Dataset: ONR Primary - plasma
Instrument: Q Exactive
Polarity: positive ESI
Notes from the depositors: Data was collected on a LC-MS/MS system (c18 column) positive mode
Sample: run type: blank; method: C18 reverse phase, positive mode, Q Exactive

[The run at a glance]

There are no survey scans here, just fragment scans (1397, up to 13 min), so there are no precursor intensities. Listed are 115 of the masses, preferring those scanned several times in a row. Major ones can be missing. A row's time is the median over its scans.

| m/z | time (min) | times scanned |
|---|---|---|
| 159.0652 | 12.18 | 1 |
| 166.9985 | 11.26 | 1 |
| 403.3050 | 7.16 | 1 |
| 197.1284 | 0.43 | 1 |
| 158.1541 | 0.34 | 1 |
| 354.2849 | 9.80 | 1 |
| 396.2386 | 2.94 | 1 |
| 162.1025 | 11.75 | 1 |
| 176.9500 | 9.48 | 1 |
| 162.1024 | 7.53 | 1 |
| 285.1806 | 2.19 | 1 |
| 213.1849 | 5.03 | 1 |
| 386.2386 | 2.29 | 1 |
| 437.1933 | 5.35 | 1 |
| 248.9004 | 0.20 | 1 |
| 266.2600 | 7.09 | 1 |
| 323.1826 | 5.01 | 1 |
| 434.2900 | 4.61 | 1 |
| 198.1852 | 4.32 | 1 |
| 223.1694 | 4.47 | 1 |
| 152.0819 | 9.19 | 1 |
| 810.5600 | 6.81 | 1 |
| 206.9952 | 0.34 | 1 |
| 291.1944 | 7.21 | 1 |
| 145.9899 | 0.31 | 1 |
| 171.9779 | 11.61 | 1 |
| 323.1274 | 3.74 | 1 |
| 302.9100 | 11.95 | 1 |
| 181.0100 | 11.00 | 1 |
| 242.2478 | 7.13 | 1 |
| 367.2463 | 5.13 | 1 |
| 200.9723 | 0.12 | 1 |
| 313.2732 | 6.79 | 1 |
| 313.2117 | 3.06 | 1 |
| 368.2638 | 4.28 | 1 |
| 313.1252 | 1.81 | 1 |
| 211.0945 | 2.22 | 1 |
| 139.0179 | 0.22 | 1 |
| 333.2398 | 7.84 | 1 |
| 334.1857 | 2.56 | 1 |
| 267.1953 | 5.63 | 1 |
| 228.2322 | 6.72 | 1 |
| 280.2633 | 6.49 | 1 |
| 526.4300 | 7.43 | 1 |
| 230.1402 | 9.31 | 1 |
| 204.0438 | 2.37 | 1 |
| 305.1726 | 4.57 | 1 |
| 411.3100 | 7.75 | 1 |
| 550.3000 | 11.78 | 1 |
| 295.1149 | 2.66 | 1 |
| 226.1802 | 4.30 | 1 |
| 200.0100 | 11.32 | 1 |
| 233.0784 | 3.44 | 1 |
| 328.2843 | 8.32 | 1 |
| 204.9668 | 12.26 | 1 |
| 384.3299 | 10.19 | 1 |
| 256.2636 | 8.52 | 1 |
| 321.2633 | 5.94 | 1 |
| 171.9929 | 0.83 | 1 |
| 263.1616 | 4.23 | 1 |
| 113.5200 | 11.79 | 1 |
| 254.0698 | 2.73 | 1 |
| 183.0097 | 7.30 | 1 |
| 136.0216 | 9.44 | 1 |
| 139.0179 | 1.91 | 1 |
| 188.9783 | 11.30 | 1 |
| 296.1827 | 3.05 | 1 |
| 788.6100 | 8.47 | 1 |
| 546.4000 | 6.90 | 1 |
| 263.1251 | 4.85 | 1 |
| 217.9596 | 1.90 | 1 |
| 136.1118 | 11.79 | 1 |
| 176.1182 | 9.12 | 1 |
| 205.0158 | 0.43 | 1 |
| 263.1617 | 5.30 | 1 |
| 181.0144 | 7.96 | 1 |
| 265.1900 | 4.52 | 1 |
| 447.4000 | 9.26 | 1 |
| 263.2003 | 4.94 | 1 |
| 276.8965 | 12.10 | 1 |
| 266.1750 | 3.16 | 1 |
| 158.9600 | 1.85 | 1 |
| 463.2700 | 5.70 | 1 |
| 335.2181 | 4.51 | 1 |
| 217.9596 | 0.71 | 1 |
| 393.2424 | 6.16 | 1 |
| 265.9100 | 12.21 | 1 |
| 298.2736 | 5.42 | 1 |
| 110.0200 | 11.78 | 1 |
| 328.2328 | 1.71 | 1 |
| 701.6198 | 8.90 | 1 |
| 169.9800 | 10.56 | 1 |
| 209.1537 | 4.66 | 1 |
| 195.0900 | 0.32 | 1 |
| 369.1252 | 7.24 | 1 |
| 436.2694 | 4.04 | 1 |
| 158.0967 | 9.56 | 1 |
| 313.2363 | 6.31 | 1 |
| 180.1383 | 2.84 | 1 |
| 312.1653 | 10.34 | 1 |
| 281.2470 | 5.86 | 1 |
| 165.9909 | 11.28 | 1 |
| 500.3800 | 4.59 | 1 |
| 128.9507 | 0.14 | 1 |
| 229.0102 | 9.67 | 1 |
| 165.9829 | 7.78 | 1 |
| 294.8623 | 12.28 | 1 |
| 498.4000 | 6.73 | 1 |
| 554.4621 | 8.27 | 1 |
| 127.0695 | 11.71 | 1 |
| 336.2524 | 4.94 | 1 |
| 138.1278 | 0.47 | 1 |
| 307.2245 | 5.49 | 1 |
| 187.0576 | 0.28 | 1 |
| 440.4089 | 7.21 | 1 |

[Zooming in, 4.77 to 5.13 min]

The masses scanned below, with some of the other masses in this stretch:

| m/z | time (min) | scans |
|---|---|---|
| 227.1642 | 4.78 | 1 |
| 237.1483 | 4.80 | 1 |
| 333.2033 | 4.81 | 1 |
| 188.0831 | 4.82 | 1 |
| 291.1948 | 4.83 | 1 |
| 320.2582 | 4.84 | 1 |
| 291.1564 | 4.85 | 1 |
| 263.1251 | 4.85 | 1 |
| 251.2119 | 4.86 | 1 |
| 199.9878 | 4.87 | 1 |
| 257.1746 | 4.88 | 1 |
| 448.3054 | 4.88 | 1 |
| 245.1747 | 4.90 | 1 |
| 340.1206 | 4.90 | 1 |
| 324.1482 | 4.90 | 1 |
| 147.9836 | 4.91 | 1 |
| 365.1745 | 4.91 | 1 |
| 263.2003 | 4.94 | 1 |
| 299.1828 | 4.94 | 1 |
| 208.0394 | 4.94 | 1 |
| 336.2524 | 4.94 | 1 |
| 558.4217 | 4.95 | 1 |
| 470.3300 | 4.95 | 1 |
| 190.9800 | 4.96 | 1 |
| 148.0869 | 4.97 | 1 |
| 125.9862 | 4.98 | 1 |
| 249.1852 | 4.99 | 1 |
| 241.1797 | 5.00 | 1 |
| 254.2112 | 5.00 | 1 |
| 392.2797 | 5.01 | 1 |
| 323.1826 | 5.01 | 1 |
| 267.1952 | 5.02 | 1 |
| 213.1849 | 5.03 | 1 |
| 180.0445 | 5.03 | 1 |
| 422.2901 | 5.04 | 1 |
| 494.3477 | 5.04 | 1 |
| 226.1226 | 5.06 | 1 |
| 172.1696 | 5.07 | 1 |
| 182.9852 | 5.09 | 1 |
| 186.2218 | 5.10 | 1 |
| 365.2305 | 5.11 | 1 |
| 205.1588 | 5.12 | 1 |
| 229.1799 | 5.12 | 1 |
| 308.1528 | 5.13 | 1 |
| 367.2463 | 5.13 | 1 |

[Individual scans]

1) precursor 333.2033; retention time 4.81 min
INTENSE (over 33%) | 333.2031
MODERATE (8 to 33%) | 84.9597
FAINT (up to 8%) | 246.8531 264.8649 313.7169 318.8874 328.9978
Ion formula C18H30NaO4+; adduct and structure open. This ion alone may not settle the call.

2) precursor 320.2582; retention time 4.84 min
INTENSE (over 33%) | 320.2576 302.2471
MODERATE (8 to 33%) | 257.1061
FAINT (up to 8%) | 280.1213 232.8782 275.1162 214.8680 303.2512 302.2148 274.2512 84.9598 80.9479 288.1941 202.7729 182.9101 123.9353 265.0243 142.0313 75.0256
Ion formula C20H34NO2+; adduct and structure open. A better scan would help confirm this.
Peak assignments: 320.2576 C20H34NO2+ precursor | 302.2471 C20H32NO+ (H2O lost)

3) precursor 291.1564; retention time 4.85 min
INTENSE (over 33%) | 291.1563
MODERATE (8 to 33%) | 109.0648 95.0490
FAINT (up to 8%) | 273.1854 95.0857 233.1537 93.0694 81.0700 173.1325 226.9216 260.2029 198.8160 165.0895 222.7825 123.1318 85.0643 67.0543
Tentative composition C15H24NaO4+.
Candidates for C15H24O4 [M+Na]+, with the chance of each: CC(=O)OC(C)CCC12OOC(C=C1C)CC2(C)C, p=0.09 | Trichocadinin J, COC(=O)C1=CC2C(C(C)C)CCC(CO)C2OC1, p=0.03 | not listed, p=0.88
Peak assignments: 291.1563 C15H24NaO4+ precursor | 233.1537 C15H21O2+ | 173.1325 C13H17+ | 165.0895 C8H14NaO2+ | 109.0648 C7H9O+ | 95.0857 C7H11+ | 95.0490 C6H7O+ | 93.0694 C7H9+ | 85.0643 C5H9O+ | 81.0700 C6H9+ | 67.0543 C5H7+

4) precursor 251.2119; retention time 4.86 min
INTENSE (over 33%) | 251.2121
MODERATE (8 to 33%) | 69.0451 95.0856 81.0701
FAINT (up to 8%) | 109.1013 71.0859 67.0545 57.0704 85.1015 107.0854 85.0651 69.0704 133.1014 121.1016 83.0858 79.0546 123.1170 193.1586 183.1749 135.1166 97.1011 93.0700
Candidate ion formulas, none certain: C15H27N2O+, score 0.75. If right, neutral C15H26N2O, [M+H]+. Assuming C15H27N2O+: assigned ions: 193.1586 C13H21O+, 183.1749 C12H23O+, 135.1166 C10H15+, 133.1014 C10H13+, 123.1170 C9H15+, 121.1016 C9H13+, 109.1013 C8H13+, 107.0854 C8H11+, 97.1011 C7H13+, 95.0856 C7H11+, 93.0700 C7H9+, 85.1015 C6H13+, 85.0651 C5H9O+, 83.0858 C6H11+, 81.0701 C6H9+, 79.0546 C6H7+, 71.0859 C5H11+, 69.0704 C5H9+, 69.0451 C3H5N2+, 67.0545 C5H7+, 57.0704 C4H9+.

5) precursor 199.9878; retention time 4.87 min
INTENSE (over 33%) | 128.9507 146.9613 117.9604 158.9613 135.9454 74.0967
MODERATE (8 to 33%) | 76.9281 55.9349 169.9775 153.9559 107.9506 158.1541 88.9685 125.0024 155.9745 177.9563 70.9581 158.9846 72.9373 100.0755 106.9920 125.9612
Reads as inorganic or metal-containing ion.

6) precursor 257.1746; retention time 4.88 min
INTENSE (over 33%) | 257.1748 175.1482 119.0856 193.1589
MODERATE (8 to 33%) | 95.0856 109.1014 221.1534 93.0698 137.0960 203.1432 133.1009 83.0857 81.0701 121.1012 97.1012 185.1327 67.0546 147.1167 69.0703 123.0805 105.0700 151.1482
Ion C14H25O4+, likely [M+H]+ of C14H24O4; structure open. Likely class: Fatty Acyls.
Peak assignments: 257.1748 C14H25O4+ precursor | 221.1534 C14H21O2+ (2 H2O lost) | 203.1432 C14H19O+ (3 H2O lost) | 193.1589 C13H21O+ (CH2O2 + H2O lost) | 185.1327 C14H17+ | 175.1482 C13H19+ | 151.1482 C11H19+ | 147.1167 C11H15+ | 137.0960 C9H13O+ | 133.1009 C10H13+ | 123.0805 C8H11O+ | 121.1012 C9H13+ | 119.0856 C9H11+ | 109.1014 C8H13+ | 105.0700 C8H9+ | 97.1012 C7H13+ | 95.0856 C7H11+ | 93.0698 C7H9+ | 83.0857 C6H11+ | 81.0701 C6H9+ | 69.0703 C5H9+ | 67.0546 C5H7+

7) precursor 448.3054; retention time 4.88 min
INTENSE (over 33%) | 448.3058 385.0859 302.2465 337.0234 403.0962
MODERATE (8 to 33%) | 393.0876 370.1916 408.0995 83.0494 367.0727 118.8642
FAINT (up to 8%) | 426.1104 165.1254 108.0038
Tentative composition C26H42NO5+. A better scan would help confirm this. Some main peaks are unassigned, so the spectrum may be mixed.

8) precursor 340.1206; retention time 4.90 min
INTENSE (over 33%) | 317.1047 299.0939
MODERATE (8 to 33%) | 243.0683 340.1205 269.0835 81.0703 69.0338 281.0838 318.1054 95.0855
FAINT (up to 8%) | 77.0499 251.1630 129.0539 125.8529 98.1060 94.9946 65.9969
Low-mass fragments fit 95.0855 C7H11+, 81.0703 C6H9+, 69.0338 C4H5O+.

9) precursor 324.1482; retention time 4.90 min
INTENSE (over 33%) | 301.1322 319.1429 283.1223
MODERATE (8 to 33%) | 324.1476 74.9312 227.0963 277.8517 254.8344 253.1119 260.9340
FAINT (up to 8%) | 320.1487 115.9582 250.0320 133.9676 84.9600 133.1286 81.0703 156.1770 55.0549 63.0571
Low-mass fragments fit 81.0703 C6H9+, 55.0549 C4H7+.

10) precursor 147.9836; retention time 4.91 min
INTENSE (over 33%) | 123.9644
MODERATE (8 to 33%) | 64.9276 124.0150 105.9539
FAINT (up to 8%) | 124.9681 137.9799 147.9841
Reads as inorganic or metal-containing ion.

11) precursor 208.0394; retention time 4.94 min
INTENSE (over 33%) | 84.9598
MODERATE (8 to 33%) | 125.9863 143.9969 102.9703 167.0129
Reads as calcium adduct ion (CaC7H10N3O2+).

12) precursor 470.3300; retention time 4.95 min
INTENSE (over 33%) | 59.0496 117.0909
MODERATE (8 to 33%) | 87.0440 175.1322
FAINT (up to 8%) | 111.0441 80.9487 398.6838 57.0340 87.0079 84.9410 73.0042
Tentative composition C22H48NO9+.
Peak assignments: 175.1322 C9H19O3+ | 117.0909 C6H13O2+ | 111.0441 C6H7O2+ | 87.0440 C4H7O2+ | 59.0496 C3H7O+

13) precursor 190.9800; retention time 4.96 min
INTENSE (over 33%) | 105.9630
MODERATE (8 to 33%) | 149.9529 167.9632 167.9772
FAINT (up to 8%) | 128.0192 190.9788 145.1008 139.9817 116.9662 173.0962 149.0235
Reads as inorganic or metal-containing ion.

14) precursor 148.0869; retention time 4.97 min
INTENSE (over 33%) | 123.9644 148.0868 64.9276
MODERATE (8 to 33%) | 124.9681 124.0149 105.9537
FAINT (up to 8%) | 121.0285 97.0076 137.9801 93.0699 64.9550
Tentative composition C8H10N3+. This spectrum alone may not be enough to confirm it. Some main peaks are unassigned, so the spectrum may be mixed.

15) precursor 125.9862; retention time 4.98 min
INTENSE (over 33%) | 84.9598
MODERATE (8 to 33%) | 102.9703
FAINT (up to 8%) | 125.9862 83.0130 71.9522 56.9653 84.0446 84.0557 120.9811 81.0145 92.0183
Reads as calcium adduct ion (CaC3H4NO2+).

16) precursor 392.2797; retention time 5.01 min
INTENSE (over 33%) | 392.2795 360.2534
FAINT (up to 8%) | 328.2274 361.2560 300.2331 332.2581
Ion C23H38NO4+, likely [M+H]+ of C23H37NO4; structure open. Likely class: Prenol lipids.
Candidates for C23H37NO4 [M+H]+, with the chance of each: CCN1CC2(C)CCC(OC)C34C5CC6C(OC)CC(O)(C(CC23)C14)C5C6O, p=0.22 | CCN1CC2(COC)CCCC34C5CC6C(OC)CC(O)(C(CC23)C14)C5C6O, p=0.06 | CCN1CC2CCC(OC)C34C2CC(C)(C13)C1(O)CC(OC)C2CC4C1C2O, p=0.05 | CCN1CC2CCC(OC)C34C2CC(C13)C1(O)CC(OC)C2CC4C1C2OC (in silico), p=0.03 | not listed, p=0.64
Peak assignments: 392.2795 C23H38NO4+ precursor | 360.2534 C22H34NO3+ (CH4O lost) | 332.2581 C21H34NO2+ (C2H4O2 lost) | 328.2274 C21H30NO2+ | 300.2331 C20H30NO+ (C3H8O3 lost)

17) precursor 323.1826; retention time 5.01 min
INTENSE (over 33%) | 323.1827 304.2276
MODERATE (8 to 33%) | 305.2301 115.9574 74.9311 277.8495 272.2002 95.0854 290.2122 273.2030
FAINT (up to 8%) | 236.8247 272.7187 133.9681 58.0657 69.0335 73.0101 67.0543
Tentative composition C16H28NaO5+. This ion alone may not settle the call.

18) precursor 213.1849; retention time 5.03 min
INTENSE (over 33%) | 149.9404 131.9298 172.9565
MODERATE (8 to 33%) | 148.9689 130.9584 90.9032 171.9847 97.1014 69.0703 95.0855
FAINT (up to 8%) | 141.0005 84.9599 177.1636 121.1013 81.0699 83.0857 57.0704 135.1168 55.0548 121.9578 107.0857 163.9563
Tentative composition C13H25O2+. Some main peaks are unassigned, so the spectrum may be mixed.

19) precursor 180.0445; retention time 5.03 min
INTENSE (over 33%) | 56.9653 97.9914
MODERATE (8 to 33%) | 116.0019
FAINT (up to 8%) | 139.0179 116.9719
Reads as calcium adduct ion (CaC6H10N3O+).

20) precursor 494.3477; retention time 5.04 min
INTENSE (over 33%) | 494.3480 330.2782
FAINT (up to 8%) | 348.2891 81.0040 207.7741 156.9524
Candidate ion formulas, none certain: C28H48NO6+, score 0.50.

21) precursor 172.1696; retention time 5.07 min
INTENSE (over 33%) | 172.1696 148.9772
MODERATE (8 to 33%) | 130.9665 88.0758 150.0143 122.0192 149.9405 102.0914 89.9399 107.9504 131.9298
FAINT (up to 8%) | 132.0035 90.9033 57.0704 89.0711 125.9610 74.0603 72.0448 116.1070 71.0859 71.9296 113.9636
Ion C10H22NO+, likely [M+H]+ of C10H21NO; structure open.

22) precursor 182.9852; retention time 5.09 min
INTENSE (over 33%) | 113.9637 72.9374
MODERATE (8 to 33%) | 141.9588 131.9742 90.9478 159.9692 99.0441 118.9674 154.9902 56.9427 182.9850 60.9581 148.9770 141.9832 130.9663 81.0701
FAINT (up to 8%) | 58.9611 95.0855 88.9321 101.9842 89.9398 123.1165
Reads as inorganic or metal-containing ion.

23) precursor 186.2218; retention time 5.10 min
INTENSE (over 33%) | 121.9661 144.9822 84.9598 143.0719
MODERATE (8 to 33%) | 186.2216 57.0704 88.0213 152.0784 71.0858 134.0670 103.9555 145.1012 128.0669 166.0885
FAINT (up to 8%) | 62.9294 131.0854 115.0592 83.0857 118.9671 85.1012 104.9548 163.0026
Tentative composition C12H28N+. Some main peaks are unassigned, so the spectrum may be mixed.

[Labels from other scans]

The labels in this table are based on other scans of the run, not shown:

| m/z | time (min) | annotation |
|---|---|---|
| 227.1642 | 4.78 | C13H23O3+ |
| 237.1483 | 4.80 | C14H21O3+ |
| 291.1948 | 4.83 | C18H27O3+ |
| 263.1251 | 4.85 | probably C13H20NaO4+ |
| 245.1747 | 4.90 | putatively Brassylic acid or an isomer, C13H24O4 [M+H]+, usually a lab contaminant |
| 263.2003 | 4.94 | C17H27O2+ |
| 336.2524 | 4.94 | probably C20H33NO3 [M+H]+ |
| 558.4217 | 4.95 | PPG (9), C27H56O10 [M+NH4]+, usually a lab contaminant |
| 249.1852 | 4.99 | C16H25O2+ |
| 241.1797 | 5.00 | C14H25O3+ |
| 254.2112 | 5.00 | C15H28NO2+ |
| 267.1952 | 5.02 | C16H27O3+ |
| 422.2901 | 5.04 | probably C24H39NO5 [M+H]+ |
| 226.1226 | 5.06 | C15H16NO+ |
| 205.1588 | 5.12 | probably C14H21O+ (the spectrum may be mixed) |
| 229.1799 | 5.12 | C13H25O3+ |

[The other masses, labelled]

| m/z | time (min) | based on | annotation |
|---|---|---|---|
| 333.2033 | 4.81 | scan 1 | probably C18H30NaO4+ |
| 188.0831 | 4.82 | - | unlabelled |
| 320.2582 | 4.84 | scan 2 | probably C20H34NO2+ |
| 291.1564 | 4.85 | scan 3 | tentatively C15H24NaO4+ |
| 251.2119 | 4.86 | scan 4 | unlabelled |
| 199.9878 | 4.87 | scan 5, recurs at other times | probably an inorganic or metal-containing ion (perhaps background, or a peak's tail) |
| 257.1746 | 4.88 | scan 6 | probably C14H24O4 [M+H]+ |
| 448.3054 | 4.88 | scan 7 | tentatively C26H42NO5+ (the spectrum may be mixed) |
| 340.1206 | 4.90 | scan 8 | unlabelled |
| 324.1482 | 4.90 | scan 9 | unlabelled |
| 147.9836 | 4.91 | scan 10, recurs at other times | probably an inorganic or metal-containing ion (perhaps background, or a peak's tail) |
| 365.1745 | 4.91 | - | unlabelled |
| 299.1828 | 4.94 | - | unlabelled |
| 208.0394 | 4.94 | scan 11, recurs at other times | probably a calcium adduct ion (perhaps background, or a peak's tail) |
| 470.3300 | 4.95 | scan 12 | tentatively C22H48NO9+ |
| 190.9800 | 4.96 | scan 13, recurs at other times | probably an inorganic or metal-containing ion (perhaps background, or a peak's tail) |
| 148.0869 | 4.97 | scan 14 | tentatively C8H10N3+ (the spectrum may be mixed) |
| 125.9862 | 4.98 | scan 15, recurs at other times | probably a calcium adduct ion (perhaps background, or a peak's tail) |
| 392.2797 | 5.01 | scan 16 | probably C23H37NO4 [M+H]+ |
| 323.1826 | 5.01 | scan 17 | tentatively C16H28NaO5+ |
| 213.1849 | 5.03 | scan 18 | tentatively C13H25O2+ (the spectrum may be mixed) |
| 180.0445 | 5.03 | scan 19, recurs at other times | probably a calcium adduct ion (perhaps background, or a peak's tail) |
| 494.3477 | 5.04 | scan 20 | unlabelled |
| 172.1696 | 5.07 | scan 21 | probably C10H21NO [M+H]+ |
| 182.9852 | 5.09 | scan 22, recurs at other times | probably an inorganic or metal-containing ion (perhaps background, or a peak's tail) |
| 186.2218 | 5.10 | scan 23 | tentatively C12H28N+ (the spectrum may be mixed) |
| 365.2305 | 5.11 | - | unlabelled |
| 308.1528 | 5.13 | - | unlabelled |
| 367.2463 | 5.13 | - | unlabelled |